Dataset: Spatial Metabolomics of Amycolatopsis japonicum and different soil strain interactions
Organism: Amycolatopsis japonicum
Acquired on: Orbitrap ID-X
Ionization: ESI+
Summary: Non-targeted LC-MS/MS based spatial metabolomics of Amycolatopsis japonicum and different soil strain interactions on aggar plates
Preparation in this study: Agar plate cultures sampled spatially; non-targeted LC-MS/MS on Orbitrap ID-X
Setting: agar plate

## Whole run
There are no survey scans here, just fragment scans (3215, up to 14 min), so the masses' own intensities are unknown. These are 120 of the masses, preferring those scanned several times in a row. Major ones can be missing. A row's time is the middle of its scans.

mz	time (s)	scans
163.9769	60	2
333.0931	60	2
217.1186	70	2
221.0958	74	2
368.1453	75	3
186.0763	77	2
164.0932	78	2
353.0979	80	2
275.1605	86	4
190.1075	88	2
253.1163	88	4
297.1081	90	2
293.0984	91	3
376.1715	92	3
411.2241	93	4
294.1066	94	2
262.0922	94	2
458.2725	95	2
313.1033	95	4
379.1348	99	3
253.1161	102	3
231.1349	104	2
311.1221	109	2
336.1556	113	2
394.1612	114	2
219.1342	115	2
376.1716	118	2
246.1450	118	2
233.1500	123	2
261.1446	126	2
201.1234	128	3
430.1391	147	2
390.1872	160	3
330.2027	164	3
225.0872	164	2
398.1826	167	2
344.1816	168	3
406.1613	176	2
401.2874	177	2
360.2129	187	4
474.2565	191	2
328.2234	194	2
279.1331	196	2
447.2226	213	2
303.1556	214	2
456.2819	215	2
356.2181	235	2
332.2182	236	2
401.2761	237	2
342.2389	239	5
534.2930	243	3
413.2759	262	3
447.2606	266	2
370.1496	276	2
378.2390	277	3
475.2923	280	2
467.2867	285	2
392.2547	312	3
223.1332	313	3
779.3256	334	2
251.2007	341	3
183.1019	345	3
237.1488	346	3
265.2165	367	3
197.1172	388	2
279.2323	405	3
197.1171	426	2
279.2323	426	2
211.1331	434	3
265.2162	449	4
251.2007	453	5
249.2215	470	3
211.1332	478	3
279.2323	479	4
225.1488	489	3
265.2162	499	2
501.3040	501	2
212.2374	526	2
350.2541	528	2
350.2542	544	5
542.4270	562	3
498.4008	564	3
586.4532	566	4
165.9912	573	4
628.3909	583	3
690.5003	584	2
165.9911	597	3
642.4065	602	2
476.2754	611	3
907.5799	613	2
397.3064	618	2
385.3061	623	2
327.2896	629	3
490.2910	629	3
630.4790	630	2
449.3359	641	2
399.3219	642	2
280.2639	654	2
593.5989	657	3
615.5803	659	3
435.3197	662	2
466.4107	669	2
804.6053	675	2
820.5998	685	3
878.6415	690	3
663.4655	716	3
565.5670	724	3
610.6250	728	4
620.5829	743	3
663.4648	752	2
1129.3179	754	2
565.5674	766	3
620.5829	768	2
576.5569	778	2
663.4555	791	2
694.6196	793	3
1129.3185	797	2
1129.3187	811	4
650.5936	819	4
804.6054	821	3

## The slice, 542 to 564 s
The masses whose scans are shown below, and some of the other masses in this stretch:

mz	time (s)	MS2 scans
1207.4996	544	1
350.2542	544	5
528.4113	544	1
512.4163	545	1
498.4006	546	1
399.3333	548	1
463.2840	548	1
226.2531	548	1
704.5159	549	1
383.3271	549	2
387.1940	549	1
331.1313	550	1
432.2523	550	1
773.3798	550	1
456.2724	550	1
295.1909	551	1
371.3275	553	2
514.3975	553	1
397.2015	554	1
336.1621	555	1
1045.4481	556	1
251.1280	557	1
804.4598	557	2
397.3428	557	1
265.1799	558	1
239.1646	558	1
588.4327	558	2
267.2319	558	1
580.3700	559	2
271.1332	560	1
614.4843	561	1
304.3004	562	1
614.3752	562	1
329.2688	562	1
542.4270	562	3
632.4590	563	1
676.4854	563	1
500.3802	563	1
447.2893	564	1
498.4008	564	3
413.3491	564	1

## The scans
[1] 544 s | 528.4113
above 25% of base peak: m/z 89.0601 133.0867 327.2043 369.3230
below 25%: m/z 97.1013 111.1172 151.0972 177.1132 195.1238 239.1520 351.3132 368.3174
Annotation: By mass alone: 111.1172 C8H15+, 97.1013 C7H13+, 89.0601 C4H9O2+. Formula: undetermined. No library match.

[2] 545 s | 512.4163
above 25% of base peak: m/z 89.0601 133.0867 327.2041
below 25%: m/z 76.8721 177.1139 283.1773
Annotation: Best ion formula, uncertain: C26H58NO8+. The call may need more than this one scan.
Candidates for C26H54O8 [M+NH4]+, with the chance of each:
  0.39 Dodecylheptaglycol, CCCCCCCCCCCCOCCOCCOCCOCCOCCOCCOCCO
  0.61 none of these

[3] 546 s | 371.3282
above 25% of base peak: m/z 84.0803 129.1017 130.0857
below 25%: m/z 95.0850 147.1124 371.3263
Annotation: Level 2: C21H42N2O3 | [M+H]+ | CCCCCCCCCCCCCCC(=O)NC(CCCCN)C(=O)O The spectrum does not place double bonds or branches.

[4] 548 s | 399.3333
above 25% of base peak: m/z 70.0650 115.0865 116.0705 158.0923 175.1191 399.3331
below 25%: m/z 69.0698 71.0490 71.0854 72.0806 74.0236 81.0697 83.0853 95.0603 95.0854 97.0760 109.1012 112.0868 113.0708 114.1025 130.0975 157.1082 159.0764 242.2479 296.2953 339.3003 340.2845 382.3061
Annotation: Peaks explained: 158.0923 C6H12N3O2+, 70.0650 C4H8N+. Likely formula C21H42N4O3 ([M+H]+, ion C21H43N4O3+). Class: Carboxylic acids and derivatives.

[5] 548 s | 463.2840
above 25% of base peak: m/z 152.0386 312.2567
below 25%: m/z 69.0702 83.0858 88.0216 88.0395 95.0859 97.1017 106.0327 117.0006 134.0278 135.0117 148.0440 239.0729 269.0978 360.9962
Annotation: By mass alone: 97.1017 C7H13+, 95.0859 C7H11+, 88.0395 C3H6NO2+, 69.0702 C5H9+. Formula: undetermined. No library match.

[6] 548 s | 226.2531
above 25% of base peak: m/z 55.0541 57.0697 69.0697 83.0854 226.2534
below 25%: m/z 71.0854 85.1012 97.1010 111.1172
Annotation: The ion is C15H32N+.

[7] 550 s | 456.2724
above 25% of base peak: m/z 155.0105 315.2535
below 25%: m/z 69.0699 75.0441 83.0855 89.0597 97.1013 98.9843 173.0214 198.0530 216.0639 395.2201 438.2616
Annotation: The ion is C20H43NO8P+.

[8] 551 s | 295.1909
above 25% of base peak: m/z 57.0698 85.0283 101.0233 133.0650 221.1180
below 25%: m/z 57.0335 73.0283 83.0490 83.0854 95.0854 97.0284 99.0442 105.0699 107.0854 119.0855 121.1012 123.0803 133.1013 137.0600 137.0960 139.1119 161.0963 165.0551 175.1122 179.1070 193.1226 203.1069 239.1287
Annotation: Assigned ions: 133.0650 C9H9O+, 85.0283 C4H5O2+. The ion is C17H27O4+.

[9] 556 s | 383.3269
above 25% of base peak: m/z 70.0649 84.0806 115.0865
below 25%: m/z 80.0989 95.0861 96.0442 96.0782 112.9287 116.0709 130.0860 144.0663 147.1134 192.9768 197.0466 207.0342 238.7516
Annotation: Tentatively the lipid FA 17:1 amide of ornithine (C22H42N2O3, [M+H]+).

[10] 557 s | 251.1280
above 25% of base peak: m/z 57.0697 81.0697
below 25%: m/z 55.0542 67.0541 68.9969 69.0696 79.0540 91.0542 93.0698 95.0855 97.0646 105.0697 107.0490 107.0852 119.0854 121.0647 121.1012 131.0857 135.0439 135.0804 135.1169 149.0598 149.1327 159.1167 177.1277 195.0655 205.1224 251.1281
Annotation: Likely formula C14H18O4 ([M+H]+, ion C14H19O4+).
Candidates for C14H18O4 [M+H]+, with the chance of each:
  0.10 3,6-ditert-butylfuro[3,2-b]furan-2,5-dione, CC(C)(C)C1=C2OC(=O)C(C(C)(C)C)=C2OC1=O
  0.07 1,4-ditert-butylfuro[3,4-c]furan-3,6-dione, CC(C)(C)C1=C2C(=O)OC(C(C)(C)C)=C2C(=O)O1
  0.06 C=CC1(C)COC(=O)C12OC(C(C)CC)=CC2=O
  0.77 none of these

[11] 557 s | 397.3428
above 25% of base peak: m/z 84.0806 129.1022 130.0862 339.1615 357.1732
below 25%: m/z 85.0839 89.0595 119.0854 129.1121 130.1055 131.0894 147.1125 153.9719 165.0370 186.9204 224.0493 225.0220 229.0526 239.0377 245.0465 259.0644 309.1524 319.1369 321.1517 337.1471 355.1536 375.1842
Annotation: Likely formula C23H44N2O3 ([M+H]+, ion C23H45N2O3+). Some main peaks are unassigned, so the spectrum may be mixed.

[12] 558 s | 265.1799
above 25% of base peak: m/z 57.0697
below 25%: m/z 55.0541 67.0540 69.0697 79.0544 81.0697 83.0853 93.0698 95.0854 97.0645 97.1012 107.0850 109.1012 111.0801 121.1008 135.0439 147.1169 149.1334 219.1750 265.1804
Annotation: The ion is C16H25O3+.

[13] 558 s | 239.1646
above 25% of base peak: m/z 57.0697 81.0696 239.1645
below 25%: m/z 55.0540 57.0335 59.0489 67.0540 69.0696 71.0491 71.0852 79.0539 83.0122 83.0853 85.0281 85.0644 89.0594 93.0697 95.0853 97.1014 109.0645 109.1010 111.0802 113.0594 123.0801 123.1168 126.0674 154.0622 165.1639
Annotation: Likely formula C14H22O3 ([M+H]+, ion C14H23O3+). Class: Pyrans.

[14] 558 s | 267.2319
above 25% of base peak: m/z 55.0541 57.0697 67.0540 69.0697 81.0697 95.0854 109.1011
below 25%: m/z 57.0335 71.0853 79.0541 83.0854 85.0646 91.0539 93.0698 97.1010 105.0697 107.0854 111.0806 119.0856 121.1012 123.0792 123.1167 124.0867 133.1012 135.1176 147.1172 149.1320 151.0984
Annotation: Fragments: 81.0697 C6H9+, 57.0697 C4H9+. The ion is C17H31O2+.
Candidates for C17H32O3 [M+H-H2O]+, with the chance of each:
  0.13 10-oxoheptadecanoic acid, CCCCCCCC(=O)CCCCCCCCC(=O)O (in silico)
  0.04 13-oxoheptadecanoic acid, CCCCC(=O)CCCCCCCCCCCC(=O)O
  0.83 none of these

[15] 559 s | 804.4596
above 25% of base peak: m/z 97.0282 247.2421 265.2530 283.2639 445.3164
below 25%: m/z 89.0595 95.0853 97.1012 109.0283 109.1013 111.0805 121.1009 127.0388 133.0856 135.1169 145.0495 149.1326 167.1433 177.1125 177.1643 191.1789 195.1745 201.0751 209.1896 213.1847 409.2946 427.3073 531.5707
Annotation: The ion is C36H70NO18+.

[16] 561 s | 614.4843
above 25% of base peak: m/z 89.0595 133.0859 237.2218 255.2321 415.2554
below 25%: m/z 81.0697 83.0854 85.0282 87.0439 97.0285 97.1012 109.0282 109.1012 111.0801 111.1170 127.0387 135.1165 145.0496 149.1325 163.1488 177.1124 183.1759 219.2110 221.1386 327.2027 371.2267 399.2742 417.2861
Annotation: Assigned product ions: 255.2321 C16H31O2+, 237.2218 C16H29O+, 133.0859 C6H13O3+, 89.0595 C4H9O2+. Best ion formula, uncertain: C31H68NO10+. Class: Organooxygen compounds.
Candidates for C31H64O10 [M+NH4]+, with the chance of each:
  0.19 CCCCCCCCCCCCCOCCOCCOCCOCCOCCOCCOCCOCCOCCO
  0.81 none of these

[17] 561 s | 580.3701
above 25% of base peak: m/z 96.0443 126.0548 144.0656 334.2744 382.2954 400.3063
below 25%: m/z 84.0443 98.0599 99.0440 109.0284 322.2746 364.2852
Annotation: Likely formula C28H53NO11 ([M+H]+, ion C28H54NO11+). Class: Organooxygen compounds.
Candidates for C28H53NO11 [M+H]+, with the chance of each:
  0.09 CCCCCCCCCCCCCCCC(=O)NC1C(OC2OC(CO)C(O)C(O)C2O)OC(CO)C(O)C1O (in silico)
  0.07 CCCCCCCCCCCCCCCC(=O)NC1C(O)OC(CO)C(OC2OC(CO)C(O)C(O)C2O)C1O (in silico)
  0.03 CCCCCCCCCCCCCCCC(=O)NC1C(OC2C(O)C(O)C(O)C(O)C2O)OC(CO)C(O)C1O (in silico)
  0.81 none of these

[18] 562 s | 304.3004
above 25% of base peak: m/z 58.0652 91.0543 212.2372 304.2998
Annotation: Benzododecinium, CCCCCCCCCCCC[N+](C)(C)Cc1ccccc1 or a close isomer (C21H38N, [M]+). Class: Benzene and substituted derivatives.

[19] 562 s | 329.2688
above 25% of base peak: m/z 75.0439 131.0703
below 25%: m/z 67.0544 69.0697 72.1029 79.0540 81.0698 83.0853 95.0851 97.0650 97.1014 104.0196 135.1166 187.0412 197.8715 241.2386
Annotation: Fragments: 131.0703 C6H11O3+, 75.0439 C3H7O2+. Best ion formula, uncertain: C19H37O4+.

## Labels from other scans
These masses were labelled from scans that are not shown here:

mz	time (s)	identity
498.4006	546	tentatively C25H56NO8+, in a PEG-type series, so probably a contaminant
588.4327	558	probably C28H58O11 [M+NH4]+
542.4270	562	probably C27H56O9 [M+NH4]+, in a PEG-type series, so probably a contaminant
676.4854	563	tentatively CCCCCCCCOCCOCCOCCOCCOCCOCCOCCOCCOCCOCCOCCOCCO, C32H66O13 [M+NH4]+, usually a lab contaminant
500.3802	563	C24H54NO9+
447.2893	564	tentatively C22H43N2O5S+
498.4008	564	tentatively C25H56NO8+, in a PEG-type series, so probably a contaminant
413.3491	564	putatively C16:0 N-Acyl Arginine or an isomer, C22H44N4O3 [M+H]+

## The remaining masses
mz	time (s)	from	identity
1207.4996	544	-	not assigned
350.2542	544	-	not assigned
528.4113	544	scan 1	not assigned
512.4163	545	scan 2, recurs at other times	tentatively C26H58NO8+ (perhaps background, or a peak's tail)
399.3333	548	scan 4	probably C21H42N4O3 [M+H]+
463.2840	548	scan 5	not assigned
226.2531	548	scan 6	C15H32N+
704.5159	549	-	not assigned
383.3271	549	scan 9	tentatively FA 17:1 amide of ornithine, C22H42N2O3 [M+H]+
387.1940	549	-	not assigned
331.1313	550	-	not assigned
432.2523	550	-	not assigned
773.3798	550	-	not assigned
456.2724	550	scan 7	C20H43NO8P+
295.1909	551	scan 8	C17H27O4+
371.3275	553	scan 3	putatively CCCCCCCCCCCCCCC(=O)NC(CCCCN)C(=O)O or an isomer, C21H42N2O3 [M+H]+
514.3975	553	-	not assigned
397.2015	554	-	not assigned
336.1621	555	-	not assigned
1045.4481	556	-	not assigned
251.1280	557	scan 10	probably C14H18O4 [M+H]+
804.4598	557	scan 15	C36H70NO18+
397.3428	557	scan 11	probably C23H44N2O3 [M+H]+ (the spectrum may be mixed)
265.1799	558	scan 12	C16H25O3+
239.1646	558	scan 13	probably C14H22O3 [M+H]+
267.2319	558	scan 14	C17H31O2+
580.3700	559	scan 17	probably C28H53NO11 [M+H]+
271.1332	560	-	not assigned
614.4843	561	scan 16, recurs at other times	tentatively C31H68NO10+ (perhaps background, or a peak's tail)
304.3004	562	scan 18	Benzododecinium or an isomer, C21H38N [M]+, usually a lab contaminant
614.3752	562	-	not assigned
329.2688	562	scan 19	tentatively C19H37O4+
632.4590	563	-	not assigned